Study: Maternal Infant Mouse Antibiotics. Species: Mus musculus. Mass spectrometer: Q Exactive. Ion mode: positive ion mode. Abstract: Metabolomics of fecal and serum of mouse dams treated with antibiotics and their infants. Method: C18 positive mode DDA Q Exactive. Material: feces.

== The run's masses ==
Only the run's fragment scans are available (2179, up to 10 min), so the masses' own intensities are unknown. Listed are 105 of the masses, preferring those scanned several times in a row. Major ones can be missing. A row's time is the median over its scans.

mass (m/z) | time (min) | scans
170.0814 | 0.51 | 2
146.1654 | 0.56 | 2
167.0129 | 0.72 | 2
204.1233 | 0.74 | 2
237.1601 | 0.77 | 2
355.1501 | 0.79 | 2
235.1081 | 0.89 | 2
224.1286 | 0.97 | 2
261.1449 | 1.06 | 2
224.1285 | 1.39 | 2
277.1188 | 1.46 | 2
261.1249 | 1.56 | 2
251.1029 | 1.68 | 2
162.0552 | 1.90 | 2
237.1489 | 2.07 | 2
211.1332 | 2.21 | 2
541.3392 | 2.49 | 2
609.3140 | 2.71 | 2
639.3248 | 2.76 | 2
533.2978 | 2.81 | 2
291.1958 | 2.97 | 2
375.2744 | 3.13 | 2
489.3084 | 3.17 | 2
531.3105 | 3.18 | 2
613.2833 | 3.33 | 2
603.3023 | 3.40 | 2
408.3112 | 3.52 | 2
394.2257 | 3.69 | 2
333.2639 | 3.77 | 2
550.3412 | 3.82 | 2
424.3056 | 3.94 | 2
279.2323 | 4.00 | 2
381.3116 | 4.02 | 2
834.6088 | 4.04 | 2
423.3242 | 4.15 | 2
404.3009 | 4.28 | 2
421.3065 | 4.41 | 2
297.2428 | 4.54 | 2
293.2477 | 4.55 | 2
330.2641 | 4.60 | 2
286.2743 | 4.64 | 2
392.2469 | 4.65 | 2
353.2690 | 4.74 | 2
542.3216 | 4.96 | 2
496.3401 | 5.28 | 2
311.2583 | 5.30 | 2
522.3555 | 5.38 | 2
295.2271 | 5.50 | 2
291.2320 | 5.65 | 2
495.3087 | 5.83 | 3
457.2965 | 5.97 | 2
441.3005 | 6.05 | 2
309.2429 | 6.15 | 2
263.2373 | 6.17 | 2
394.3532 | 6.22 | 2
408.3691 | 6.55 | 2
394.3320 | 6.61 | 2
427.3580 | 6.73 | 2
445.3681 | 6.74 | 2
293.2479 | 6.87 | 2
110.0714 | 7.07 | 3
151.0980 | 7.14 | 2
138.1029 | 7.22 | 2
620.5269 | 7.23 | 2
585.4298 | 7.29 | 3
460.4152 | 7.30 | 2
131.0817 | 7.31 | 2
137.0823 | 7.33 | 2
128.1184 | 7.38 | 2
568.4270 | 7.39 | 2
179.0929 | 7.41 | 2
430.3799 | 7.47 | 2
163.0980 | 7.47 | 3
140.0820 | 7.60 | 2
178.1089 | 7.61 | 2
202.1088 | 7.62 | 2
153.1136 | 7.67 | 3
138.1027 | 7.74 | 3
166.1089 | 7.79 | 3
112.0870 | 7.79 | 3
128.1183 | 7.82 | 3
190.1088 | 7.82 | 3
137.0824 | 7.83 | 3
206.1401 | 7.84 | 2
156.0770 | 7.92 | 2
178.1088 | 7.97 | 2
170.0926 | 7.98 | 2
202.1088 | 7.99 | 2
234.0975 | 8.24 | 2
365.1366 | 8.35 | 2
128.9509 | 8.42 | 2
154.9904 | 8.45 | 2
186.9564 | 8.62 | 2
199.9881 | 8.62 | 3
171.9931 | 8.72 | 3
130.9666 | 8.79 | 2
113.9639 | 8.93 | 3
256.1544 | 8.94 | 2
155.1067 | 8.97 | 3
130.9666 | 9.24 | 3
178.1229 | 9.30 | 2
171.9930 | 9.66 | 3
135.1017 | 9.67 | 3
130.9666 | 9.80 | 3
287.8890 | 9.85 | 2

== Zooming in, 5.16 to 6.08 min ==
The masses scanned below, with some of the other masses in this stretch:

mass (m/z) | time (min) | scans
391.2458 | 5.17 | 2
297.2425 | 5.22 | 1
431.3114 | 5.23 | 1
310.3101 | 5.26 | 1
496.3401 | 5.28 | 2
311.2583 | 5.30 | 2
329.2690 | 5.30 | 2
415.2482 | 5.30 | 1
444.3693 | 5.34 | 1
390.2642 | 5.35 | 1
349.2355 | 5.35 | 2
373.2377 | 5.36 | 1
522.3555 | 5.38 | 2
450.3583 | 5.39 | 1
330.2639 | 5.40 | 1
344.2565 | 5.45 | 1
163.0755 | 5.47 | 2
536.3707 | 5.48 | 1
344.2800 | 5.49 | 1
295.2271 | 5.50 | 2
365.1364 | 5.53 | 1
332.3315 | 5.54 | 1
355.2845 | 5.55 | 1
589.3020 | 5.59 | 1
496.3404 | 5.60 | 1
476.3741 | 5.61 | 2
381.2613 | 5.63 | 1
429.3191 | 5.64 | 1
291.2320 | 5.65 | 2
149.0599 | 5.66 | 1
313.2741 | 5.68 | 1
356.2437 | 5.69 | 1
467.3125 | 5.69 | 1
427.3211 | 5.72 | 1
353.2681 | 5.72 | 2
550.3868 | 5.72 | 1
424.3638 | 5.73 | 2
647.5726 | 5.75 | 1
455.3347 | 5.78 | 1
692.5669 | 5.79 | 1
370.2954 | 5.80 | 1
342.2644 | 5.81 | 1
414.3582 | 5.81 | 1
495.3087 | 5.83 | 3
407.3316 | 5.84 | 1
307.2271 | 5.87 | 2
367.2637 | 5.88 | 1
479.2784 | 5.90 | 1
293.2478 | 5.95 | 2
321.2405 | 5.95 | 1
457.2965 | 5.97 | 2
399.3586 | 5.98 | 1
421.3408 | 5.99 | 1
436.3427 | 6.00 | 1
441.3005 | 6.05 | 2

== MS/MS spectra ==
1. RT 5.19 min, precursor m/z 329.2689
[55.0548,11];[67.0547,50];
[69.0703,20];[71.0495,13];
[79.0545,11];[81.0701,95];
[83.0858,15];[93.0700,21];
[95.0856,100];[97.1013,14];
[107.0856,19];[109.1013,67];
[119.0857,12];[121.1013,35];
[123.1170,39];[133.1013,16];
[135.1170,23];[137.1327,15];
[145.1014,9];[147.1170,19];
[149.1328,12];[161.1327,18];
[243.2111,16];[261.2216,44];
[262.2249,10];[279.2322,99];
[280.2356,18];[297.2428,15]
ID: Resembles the [M+H]+ spectrum of 8-hydroxy-8-(3-octyloxiran-2-yl)octanoic acid (CCCCCCCCC1OC1C(O)CCCCCCC(=O)O, m/z 315.2530); the precursor differs by +CH2. That gives C19H36O4 ([M+H]+). Probably one more CH2 (methylated form or homolog); the site is not known. The formula is firmer than the structure.
Assigned peaks: 79.0545 = C6H7+; 81.0701 = C6H9+; 83.0858 = C6H11+; 93.0700 = C7H9+; 95.0856 = C7H11+; 97.1013 = C7H13+; 107.0856 = C8H11+; 109.1013 = C8H13+; 119.0857 = C9H11+; 123.1170 = C9H15+; 133.1013 = C10H13+; 135.1170 = C10H15+; 137.1327 = C10H17+; 145.1014 = C11H13+; 147.1170 = C11H15+; 149.1328 = C11H17+; 161.1327 = C12H17+; 243.2111 = C18H27+; 261.2216 = C18H29O+; 279.2322 = C18H31O2+

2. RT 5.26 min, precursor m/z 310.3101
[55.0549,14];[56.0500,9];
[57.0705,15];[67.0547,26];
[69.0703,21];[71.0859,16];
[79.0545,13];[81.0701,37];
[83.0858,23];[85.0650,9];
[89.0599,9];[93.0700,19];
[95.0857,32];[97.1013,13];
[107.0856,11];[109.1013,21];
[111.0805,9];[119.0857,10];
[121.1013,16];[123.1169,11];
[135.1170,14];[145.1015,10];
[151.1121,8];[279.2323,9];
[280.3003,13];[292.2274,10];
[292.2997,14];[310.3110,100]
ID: Composition C20H40NO+; not identified further.
Assigned peaks: 55.0549 = C4H7+; 56.0500 = C3H6N+; 57.0705 = C4H9+; 67.0547 = C5H7+; 69.0703 = C5H9+; 71.0859 = C5H11+; 79.0545 = C6H7+; 81.0701 = C6H9+; 83.0858 = C6H11+; 85.0650 = C5H9O+; 93.0700 = C7H9+; 95.0857 = C7H11+; 97.1013 = C7H13+; 107.0856 = C8H11+; 109.1013 = C8H13+; 111.0805 = C7H11O+; 119.0857 = C9H11+; 123.1169 = C9H15+; 135.1170 = C10H15+; 151.1121 = C10H15O+; 280.3003 = C19H38N+ (loss of CH2O); 292.2997 = C20H38N+ (loss of H2O); 310.3110 = C20H40NO+ precursor

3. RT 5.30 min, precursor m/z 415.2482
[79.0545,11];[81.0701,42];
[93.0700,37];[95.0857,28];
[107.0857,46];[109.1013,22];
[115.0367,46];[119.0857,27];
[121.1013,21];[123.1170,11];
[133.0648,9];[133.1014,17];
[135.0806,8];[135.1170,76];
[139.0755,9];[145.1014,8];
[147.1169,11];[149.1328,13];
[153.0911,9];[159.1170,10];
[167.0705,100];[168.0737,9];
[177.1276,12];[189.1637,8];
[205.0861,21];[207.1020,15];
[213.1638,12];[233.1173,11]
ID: Composition C25H35O5+; not identified further. Class: Prenol lipids.
Assigned peaks: 79.0545 = C6H7+; 81.0701 = C6H9+; 93.0700 = C7H9+; 95.0857 = C7H11+; 107.0857 = C8H11+; 109.1013 = C8H13+; 119.0857 = C9H11+; 123.1170 = C9H15+; 133.0648 = C9H9O+; 133.1014 = C10H13+; 135.0806 = C9H11O+; 135.1170 = C10H15+; 139.0755 = C8H11O2+; 145.1014 = C11H13+; 147.1169 = C11H15+; 149.1328 = C11H17+; 153.0911 = C9H13O2+; 159.1170 = C12H15+; 167.0705 = C9H11O3+; 177.1276 = C12H17O+; 189.1637 = C14H21+; 205.0861 = C12H13O3+; 207.1020 = C12H15O3+; 213.1638 = C16H21+; 233.1173 = C14H17O3+

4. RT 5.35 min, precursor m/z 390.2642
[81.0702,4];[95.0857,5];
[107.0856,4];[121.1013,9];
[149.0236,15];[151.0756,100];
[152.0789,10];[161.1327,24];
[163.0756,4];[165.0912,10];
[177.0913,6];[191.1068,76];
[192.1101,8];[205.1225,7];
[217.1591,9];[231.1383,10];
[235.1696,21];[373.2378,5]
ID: C23H36NO4+; most likely C23H32O4 as [M+NH4]+. No structure assigned. Class: Prenol lipids.
Assigned peaks: 81.0702 = C6H9+; 95.0857 = C7H11+; 107.0856 = C8H11+; 149.0236 = C8H5O3+; 151.0756 = C9H11O2+; 161.1327 = C12H17+; 163.0756 = C10H11O2+; 165.0912 = C10H13O2+; 177.0913 = C11H13O2+; 191.1068 = C12H15O2+; 205.1225 = C13H17O2+; 217.1591 = C15H21O+; 231.1383 = C15H19O2+; 235.1696 = C15H23O2+; 373.2378 = C23H33O4+ (loss of NH3)
Candidates for C23H32O4 [M+NH4]+, with the chance of each: 9'-carboxy-gamma-tocotrienol, CC(=CCCC1(C)CCc2cc(O)c(C)c(C)c2O1)CCC=C(C)C(=O)O 26%; COc1cc(C)c2c(c1)CCC(C)(CCC=C(C)CC=CC(C)C(=O)O)O2 17%; none of these 57%

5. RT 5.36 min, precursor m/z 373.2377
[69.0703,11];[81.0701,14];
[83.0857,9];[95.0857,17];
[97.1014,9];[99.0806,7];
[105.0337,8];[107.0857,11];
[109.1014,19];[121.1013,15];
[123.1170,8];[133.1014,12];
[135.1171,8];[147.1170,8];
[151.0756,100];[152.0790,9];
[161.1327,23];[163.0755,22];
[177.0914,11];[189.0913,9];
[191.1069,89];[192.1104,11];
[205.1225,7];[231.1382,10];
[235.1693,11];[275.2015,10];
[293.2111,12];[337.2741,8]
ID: Elutes with scan 4, and together they fit one molecule, C23H32O4, as [M+NH4]+ there and [M+H]+ here. The ion is then C23H33O4+.
Assigned peaks: 69.0703 = C5H9+; 81.0701 = C6H9+; 83.0857 = C6H11+; 95.0857 = C7H11+; 97.1014 = C7H13+; 99.0806 = C6H11O+; 105.0337 = C7H5O+; 107.0857 = C8H11+; 109.1014 = C8H13+; 123.1170 = C9H15+; 133.1014 = C10H13+; 135.1171 = C10H15+; 147.1170 = C11H15+; 151.0756 = C9H11O2+; 161.1327 = C12H17+; 163.0755 = C10H11O2+; 177.0914 = C11H13O2+; 189.0913 = C12H13O2+; 191.1069 = C12H15O2+; 205.1225 = C13H17O2+; 231.1382 = C15H19O2+; 235.1693 = C15H23O2+; 275.2015 = C18H27O2+ (loss of C5H6O2); 293.2111 = C18H29O3+ (loss of C5H4O)

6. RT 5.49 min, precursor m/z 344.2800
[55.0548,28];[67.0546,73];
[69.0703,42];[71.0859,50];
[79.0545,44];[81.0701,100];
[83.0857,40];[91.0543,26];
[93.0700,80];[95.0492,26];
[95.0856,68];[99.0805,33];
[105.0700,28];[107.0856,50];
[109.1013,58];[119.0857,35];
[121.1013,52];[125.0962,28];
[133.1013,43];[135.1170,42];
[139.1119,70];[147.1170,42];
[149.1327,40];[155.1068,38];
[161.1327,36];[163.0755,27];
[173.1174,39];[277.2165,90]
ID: Composition C19H38NO4+; not identified further. Class: Fatty Acyls.
Assigned peaks: 55.0548 = C4H7+; 67.0546 = C5H7+; 69.0703 = C5H9+; 71.0859 = C5H11+; 79.0545 = C6H7+; 81.0701 = C6H9+; 83.0857 = C6H11+; 91.0543 = C7H7+; 93.0700 = C7H9+; 95.0492 = C6H7O+; 95.0856 = C7H11+; 99.0805 = C6H11O+; 105.0700 = C8H9+; 107.0856 = C8H11+; 109.1013 = C8H13+; 119.0857 = C9H11+; 125.0962 = C8H13O+; 133.1013 = C10H13+; 135.1170 = C10H15+; 139.1119 = C9H15O+; 147.1170 = C11H15+; 149.1327 = C11H17+; 155.1068 = C9H15O2+; 161.1327 = C12H17+; 163.0755 = C10H11O2+; 173.1174 = C9H17O3+; 277.2165 = C18H29O2+

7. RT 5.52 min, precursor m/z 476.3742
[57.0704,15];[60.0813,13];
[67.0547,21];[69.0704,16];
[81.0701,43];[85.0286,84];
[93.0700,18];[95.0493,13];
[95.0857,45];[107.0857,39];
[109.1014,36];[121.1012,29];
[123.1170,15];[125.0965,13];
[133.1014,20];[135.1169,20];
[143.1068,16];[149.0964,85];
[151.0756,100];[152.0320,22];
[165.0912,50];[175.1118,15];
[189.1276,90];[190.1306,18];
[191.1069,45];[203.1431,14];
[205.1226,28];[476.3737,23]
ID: Composition C29H50NO4+; not identified further. Class: Prenol lipids.
Assigned peaks: 57.0704 = C4H9+; 67.0547 = C5H7+; 69.0704 = C5H9+; 81.0701 = C6H9+; 85.0286 = C4H5O2+; 93.0700 = C7H9+; 95.0493 = C6H7O+; 95.0857 = C7H11+; 107.0857 = C8H11+; 109.1014 = C8H13+; 123.1170 = C9H15+; 125.0965 = C8H13O+; 133.1014 = C10H13+; 135.1169 = C10H15+; 143.1068 = C8H15O2+; 149.0964 = C10H13O+; 151.0756 = C9H11O2+; 165.0912 = C10H13O2+; 175.1118 = C12H15O+; 189.1276 = C13H17O+; 191.1069 = C12H15O2+; 203.1431 = C14H19O+; 205.1226 = C13H17O2+; 476.3737 = C29H50NO4+ precursor

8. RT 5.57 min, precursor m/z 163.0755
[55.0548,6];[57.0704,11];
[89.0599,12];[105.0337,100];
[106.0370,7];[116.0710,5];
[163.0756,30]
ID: Composition C10H11O2+; not identified further.
Assigned peaks: 55.0548 = C4H7+; 105.0337 = C7H5O+ (loss of C3H6O); 163.0756 = C10H11O2+ precursor

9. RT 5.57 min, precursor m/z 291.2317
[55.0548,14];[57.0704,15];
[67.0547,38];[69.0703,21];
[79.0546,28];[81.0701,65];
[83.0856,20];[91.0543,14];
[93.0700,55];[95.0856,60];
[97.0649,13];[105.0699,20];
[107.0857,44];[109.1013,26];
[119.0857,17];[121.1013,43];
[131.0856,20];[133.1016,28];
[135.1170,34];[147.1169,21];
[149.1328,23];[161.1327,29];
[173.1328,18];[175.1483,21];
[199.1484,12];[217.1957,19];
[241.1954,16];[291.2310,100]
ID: Composition C19H31O2+; not identified further. Class: Fatty Acyls.
Assigned peaks: 55.0548 = C4H7+; 57.0704 = C4H9+; 67.0547 = C5H7+; 69.0703 = C5H9+; 79.0546 = C6H7+; 81.0701 = C6H9+; 83.0856 = C6H11+; 91.0543 = C7H7+; 93.0700 = C7H9+; 95.0856 = C7H11+; 97.0649 = C6H9O+; 105.0699 = C8H9+; 107.0857 = C8H11+; 109.1013 = C8H13+; 119.0857 = C9H11+; 131.0856 = C10H11+; 133.1016 = C10H13+; 135.1170 = C10H15+; 147.1169 = C11H15+; 149.1328 = C11H17+; 161.1327 = C12H17+; 173.1328 = C13H17+; 175.1483 = C13H19+; 217.1957 = C16H25+ (loss of C3H6O2); 241.1954 = C18H25+; 291.2310 = C19H31O2+ precursor

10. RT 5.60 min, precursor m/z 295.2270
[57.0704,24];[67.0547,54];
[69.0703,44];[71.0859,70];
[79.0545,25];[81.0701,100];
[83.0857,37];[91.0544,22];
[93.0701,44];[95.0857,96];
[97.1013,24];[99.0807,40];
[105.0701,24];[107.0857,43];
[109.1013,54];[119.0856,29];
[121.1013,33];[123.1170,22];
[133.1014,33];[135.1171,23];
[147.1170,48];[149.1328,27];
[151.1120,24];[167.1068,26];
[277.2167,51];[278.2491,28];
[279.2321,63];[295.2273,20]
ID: Composition C18H31O3+; not identified further.
Assigned peaks: 57.0704 = C4H9+; 67.0547 = C5H7+; 69.0703 = C5H9+; 71.0859 = C5H11+; 79.0545 = C6H7+; 81.0701 = C6H9+; 83.0857 = C6H11+; 91.0544 = C7H7+; 93.0701 = C7H9+; 95.0857 = C7H11+; 97.1013 = C7H13+; 99.0807 = C6H11O+; 105.0701 = C8H9+; 107.0857 = C8H11+; 109.1013 = C8H13+; 119.0856 = C9H11+; 123.1170 = C9H15+; 133.1014 = C10H13+; 135.1171 = C10H15+; 147.1170 = C11H15+; 149.1328 = C11H17+; 151.1120 = C10H15O+; 167.1068 = C10H15O2+; 277.2167 = C18H29O2+ (loss of H2O); 295.2273 = C18H31O3+ precursor

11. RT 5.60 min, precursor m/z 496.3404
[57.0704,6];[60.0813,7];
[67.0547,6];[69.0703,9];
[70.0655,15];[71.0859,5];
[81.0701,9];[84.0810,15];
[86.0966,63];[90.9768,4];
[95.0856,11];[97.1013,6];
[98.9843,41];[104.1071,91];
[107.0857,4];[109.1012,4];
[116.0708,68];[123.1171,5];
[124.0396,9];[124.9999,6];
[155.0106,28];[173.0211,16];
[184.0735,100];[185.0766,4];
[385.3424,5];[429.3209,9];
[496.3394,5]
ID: LPC 16:0, C24H50NO7P, [M+H]+; lysophosphatidylcholine by its class-specific fragments. The spectrum gives chain length, not branching or attachment site.
Assigned peaks: 57.0704 = C4H9+; 60.0813 = C3H10N+; 67.0547 = C5H7+; 69.0703 = C5H9+; 70.0655 = C4H8N+; 71.0859 = C5H11+; 81.0701 = C6H9+; 84.0810 = C5H10N+; 86.0966 = C5H12N+; 95.0856 = C7H11+; 97.1013 = C7H13+; 98.9843 = H4O4P+; 104.1071 = C5H14NO+; 107.0857 = C8H11+; 109.1012 = C8H13+; 116.0708 = C5H10NO2+; 123.1171 = C9H15+; 124.0396 = C6H6NO2+; 124.9999 = C2H6O4P+; 155.0106 = C3H8O5P+; 173.0211 = C3H10O6P+; 184.0735 = C5H15NO4P+; 496.3394 = C24H51NO7P+ precursor

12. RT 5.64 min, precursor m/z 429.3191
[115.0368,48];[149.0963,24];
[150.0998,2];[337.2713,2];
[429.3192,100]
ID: C22H46NaO6+; most likely C22H46O6 as [M+Na]+. No structure assigned.
Assigned peaks: 115.0368 = C3H8NaO3+; 149.0963 = C10H13O+; 337.2713 = C19H38NaO3+ (loss of C3H8O3); 429.3192 = C22H46NaO6+ precursor

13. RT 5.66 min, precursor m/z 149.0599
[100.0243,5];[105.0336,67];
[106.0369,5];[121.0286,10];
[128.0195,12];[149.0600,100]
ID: C9H9O2+; most likely C9H8O2 as [M+H]+. No structure assigned.
Assigned peaks: 105.0336 = C7H5O+ (loss of C2H4O); 121.0286 = C7H5O2+ (loss of C2H4); 149.0600 = C9H9O2+ precursor
Candidates for C9H8O2 [M+H]+, with the chance of each: Vinyl benzoate, C=COC(=O)c1ccccc1 13%; Cinnamic acid, O=C(O)C=Cc1ccccc1 4%; none of these 83%

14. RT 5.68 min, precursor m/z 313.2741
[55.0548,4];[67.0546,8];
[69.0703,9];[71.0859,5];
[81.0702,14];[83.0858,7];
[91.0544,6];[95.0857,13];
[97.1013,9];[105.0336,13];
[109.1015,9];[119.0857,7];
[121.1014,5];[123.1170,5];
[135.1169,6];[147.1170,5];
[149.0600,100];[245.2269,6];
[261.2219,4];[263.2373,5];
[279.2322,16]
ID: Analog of FA 18:1;O2; mass difference -1.9793, +CH2 -O. Ion C19H37O3+, neutral C19H36O3. The formula is firmer than the structure.
Assigned peaks: 55.0548 = C4H7+; 67.0546 = C5H7+; 69.0703 = C5H9+; 71.0859 = C5H11+; 81.0702 = C6H9+; 83.0858 = C6H11+; 91.0544 = C7H7+; 95.0857 = C7H11+; 97.1013 = C7H13+; 109.1015 = C8H13+; 119.0857 = C9H11+; 123.1170 = C9H15+; 135.1169 = C10H15+; 147.1170 = C11H15+; 261.2219 = C18H29O+; 279.2322 = C18H31O2+

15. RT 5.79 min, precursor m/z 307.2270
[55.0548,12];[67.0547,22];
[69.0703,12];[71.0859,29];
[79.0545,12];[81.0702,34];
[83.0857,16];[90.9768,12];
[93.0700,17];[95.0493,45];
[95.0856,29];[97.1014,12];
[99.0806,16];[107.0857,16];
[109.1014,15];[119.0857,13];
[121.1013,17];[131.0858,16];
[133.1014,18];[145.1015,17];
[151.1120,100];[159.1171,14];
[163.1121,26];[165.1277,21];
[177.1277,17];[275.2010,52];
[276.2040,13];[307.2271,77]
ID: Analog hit: FA 18:3;O2 | [M+H-H2O]+ | delta +14.0157 | +CH2. That gives C19H31O3+. The link is tentative.
Assigned peaks: 55.0548 = C4H7+; 67.0547 = C5H7+; 69.0703 = C5H9+; 71.0859 = C5H11+; 79.0545 = C6H7+; 81.0702 = C6H9+; 83.0857 = C6H11+; 93.0700 = C7H9+; 95.0493 = C6H7O+; 95.0856 = C7H11+; 97.1014 = C7H13+; 99.0806 = C6H11O+; 107.0857 = C8H11+; 109.1014 = C8H13+; 119.0857 = C9H11+; 131.0858 = C10H11+; 133.1014 = C10H13+; 145.1015 = C11H13+; 151.1120 = C10H15O+; 159.1171 = C12H15+; 163.1121 = C11H15O+; 165.1277 = C11H17O+; 177.1277 = C12H17O+; 275.2010 = C18H27O2+ (loss of CH4O); 307.2271 = C19H31O3+ precursor

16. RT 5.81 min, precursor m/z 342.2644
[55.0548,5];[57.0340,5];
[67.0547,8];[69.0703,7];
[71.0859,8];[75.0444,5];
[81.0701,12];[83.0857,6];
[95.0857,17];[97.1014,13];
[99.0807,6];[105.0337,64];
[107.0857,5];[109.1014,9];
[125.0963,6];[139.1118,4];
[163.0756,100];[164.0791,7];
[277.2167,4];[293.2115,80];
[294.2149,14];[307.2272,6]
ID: A weak lead: FA 19:3;O2, C19H32O4, [M+NH4]+.
Assigned peaks: 55.0548 = C4H7+; 57.0340 = C3H5O+; 67.0547 = C5H7+; 69.0703 = C5H9+; 71.0859 = C5H11+; 75.0444 = C3H7O2+; 81.0701 = C6H9+; 83.0857 = C6H11+; 95.0857 = C7H11+; 97.1014 = C7H13+; 99.0807 = C6H11O+; 105.0337 = C7H5O+; 107.0857 = C8H11+; 109.1014 = C8H13+; 125.0963 = C8H13O+; 139.1118 = C9H15O+; 163.0756 = C10H11O2+; 277.2167 = C18H29O2+; 293.2115 = C18H29O3+; 307.2272 = C19H31O3+ (loss of H2O + NH3)

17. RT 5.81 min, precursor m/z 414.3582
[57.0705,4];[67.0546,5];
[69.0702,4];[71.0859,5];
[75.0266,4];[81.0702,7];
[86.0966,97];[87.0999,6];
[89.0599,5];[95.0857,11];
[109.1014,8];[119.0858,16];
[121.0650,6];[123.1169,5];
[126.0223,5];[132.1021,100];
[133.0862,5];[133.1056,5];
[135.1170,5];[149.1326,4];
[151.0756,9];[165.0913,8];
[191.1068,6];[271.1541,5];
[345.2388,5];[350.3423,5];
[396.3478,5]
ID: Composition C24H48NO4+; not identified further. Class: Carboxylic acids and derivatives.
Assigned peaks: 57.0705 = C4H9+; 67.0546 = C5H7+; 69.0702 = C5H9+; 71.0859 = C5H11+; 81.0702 = C6H9+; 86.0966 = C5H12N+; 95.0857 = C7H11+; 109.1014 = C8H13+; 119.0858 = C9H11+; 121.0650 = C8H9O+; 123.1169 = C9H15+; 132.1021 = C6H14NO2+; 135.1170 = C10H15+; 149.1326 = C11H17+; 151.0756 = C9H11O2+; 165.0913 = C10H13O2+; 191.1068 = C12H15O2+; 350.3423 = C23H44NO+ (loss of CH2O2 + H2O); 396.3478 = C24H46NO3+ (loss of H2O)

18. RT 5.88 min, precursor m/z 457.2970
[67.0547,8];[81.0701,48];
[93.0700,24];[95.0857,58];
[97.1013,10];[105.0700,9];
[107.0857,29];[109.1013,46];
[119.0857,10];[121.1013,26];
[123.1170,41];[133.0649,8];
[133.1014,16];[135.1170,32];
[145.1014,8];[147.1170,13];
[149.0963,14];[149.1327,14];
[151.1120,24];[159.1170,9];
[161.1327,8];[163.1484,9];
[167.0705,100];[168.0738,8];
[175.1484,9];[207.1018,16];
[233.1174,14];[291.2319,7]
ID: Best ion formula, uncertain: C28H41O5+.
Assigned peaks: 67.0547 = C5H7+; 81.0701 = C6H9+; 93.0700 = C7H9+; 95.0857 = C7H11+; 97.1013 = C7H13+; 105.0700 = C8H9+; 107.0857 = C8H11+; 109.1013 = C8H13+; 119.0857 = C9H11+; 123.1170 = C9H15+; 133.0649 = C9H9O+; 133.1014 = C10H13+; 135.1170 = C10H15+; 145.1014 = C11H13+; 147.1170 = C11H15+; 149.0963 = C10H13O+; 149.1327 = C11H17+; 151.1120 = C10H15O+; 159.1170 = C12H15+; 161.1327 = C12H17+; 163.1484 = C12H19+; 167.0705 = C9H11O3+; 175.1484 = C13H19+; 207.1018 = C12H15O3+; 233.1174 = C14H17O3+; 291.2319 = C19H31O2+

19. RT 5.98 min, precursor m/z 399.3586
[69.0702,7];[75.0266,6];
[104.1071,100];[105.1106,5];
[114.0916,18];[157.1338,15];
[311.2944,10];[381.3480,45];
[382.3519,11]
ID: C23H47N2O3+; most likely C23H46N2O3 as [M+H]+. No structure assigned. Class: Carboxylic acids and derivatives.
Assigned peaks: 69.0702 = C5H9+; 104.1071 = C5H14NO+; 114.0916 = C6H12NO+; 157.1338 = C8H17N2O+; 311.2944 = C20H39O2+ (loss of C3H8N2O); 381.3480 = C23H45N2O2+ (loss of H2O)

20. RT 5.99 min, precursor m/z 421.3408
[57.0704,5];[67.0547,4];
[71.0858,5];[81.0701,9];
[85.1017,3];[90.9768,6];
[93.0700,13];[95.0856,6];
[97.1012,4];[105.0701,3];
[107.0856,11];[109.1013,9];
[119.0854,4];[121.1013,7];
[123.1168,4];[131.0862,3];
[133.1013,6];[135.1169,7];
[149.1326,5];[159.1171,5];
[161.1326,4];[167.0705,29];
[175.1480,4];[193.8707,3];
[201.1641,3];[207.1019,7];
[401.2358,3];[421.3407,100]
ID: Elutes with scan 19, and the two masses fit one molecule, C23H46N2O3, as [M+H]+ there and [M+Na]+ here. That would make the ion C23H46N2NaO3+.
Assigned peaks: 57.0704 = C4H9+; 67.0547 = C5H7+; 71.0858 = C5H11+; 81.0701 = C6H9+; 85.1017 = C6H13+; 93.0700 = C7H9+; 95.0856 = C7H11+; 97.1012 = C7H13+; 105.0701 = C8H9+; 107.0856 = C8H11+; 109.1013 = C8H13+; 119.0854 = C9H11+; 123.1168 = C9H15+; 131.0862 = C10H11+; 133.1013 = C10H13+; 135.1169 = C10H15+; 149.1326 = C11H17+; 159.1171 = C12H15+; 161.1326 = C12H17+; 167.0705 = C9H11O3+; 175.1480 = C13H19+; 201.1641 = C15H21+; 421.3407 = C23H46N2NaO3+ precursor

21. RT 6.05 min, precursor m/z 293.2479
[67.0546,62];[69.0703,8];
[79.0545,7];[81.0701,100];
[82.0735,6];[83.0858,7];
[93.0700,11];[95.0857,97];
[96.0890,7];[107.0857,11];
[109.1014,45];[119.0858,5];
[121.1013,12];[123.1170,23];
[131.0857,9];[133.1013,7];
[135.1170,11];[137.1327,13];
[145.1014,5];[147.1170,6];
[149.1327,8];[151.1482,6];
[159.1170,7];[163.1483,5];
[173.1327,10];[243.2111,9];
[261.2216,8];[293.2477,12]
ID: Composition C19H33O2+; not identified further. Class: Fatty Acyls.
Assigned peaks: 67.0546 = C5H7+; 69.0703 = C5H9+; 79.0545 = C6H7+; 81.0701 = C6H9+; 83.0858 = C6H11+; 93.0700 = C7H9+; 95.0857 = C7H11+; 107.0857 = C8H11+; 109.1014 = C8H13+; 119.0858 = C9H11+; 123.1170 = C9H15+; 131.0857 = C10H11+; 133.1013 = C10H13+; 135.1170 = C10H15+; 137.1327 = C10H17+; 145.1014 = C11H13+; 147.1170 = C11H15+; 149.1327 = C11H17+; 151.1482 = C11H19+; 159.1170 = C12H15+; 163.1483 = C12H19+; 243.2111 = C18H27+; 261.2216 = C18H29O+ (loss of CH4O); 293.2477 = C19H33O2+ precursor

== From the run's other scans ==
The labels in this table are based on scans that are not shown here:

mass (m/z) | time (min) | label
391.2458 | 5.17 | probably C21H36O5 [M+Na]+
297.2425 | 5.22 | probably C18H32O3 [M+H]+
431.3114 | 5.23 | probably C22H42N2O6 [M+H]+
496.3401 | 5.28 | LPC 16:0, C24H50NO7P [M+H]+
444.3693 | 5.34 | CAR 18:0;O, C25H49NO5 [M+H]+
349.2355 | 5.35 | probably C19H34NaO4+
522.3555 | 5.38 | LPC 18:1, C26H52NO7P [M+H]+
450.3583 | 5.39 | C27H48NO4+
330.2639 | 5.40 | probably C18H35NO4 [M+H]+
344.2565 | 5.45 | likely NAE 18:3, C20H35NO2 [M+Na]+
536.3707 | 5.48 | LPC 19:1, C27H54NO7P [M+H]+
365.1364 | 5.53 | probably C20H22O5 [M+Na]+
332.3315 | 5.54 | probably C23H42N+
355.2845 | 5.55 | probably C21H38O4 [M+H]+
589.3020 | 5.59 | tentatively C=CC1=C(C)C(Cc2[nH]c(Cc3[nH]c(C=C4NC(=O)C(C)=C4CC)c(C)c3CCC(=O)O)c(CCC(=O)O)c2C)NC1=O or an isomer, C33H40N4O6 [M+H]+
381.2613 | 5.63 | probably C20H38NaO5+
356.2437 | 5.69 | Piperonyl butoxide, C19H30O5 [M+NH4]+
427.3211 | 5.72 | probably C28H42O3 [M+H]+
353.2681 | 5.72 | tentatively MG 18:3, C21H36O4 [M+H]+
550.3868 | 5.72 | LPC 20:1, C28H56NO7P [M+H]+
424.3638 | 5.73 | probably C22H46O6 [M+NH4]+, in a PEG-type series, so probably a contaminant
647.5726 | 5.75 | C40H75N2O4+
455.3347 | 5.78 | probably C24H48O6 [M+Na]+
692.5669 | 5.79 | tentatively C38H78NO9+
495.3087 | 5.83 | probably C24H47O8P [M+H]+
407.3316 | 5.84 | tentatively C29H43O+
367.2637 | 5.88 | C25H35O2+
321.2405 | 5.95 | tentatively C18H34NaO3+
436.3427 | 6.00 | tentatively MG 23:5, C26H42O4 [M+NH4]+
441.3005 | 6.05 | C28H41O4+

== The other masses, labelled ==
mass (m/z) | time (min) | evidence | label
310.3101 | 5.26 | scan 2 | C20H40NO+
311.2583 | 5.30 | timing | probably [M+H-H2O]+ of the molecule that gives 329.2690 (C19H36O4)
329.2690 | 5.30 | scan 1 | probably C19H36O4 [M+H]+
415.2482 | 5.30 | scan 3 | C25H35O5+
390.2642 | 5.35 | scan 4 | probably C23H32O4 [M+NH4]+
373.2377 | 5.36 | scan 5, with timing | probably [M+H]+ of the molecule that gives 390.2642 (C23H32O4)
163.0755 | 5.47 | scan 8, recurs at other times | C10H11O2+ (perhaps background, or a peak's tail)
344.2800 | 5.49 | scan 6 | C19H38NO4+
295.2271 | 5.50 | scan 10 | C18H31O3+
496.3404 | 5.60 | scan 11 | LPC 16:0, C24H50NO7P [M+H]+
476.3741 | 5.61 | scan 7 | C29H50NO4+
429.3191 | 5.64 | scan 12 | probably C22H46O6 [M+Na]+
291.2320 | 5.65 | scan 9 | C19H31O2+
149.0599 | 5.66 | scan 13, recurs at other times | probably C9H8O2 [M+H]+ (perhaps background, or a peak's tail)
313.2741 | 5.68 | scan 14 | C19H37O3+
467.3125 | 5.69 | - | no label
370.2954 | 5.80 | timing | probably [M+NH4]+ of the molecule that gives 353.2681 (tentatively MG 18:3)
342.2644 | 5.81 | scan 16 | tentatively FA 19:3;O2, C19H32O4 [M+NH4]+
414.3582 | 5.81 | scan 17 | C24H48NO4+
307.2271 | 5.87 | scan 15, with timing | probably [M+H-H2O]+ of the molecule that gives 342.2644 (tentatively FA 19:3;O2)
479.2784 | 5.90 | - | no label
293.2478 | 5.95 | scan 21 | C19H33O2+
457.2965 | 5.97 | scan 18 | tentatively C28H41O5+
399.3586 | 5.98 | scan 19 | probably C23H46N2O3 [M+H]+
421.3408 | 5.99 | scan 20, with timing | probably [M+Na]+ of the molecule that gives 399.3586 (C23H46N2O3)

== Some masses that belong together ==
- At 5.30 min, 2 masses probably come from one molecule, C19H36O4: 329.2690 [M+H]+ and 311.2583 [M+H-H2O]+.
- At 5.35 min, 2 masses probably come from one molecule, C23H32O4: 390.2642 [M+NH4]+ and 373.2377 [M+H]+.
- At 5.72 min, 2 masses probably come from one molecule, tentatively MG 18:3 (C21H36O4): 353.2681 [M+H]+ and 370.2954 [M+NH4]+.
- At 5.81 min, 2 masses probably come from one molecule, tentatively FA 19:3;O2 (C19H32O4): 342.2644 [M+NH4]+ and 307.2271 [M+H-H2O]+.
- At 5.98 min, 2 masses probably come from one molecule, C23H46N2O3: 399.3586 [M+H]+ and 421.3408 [M+Na]+.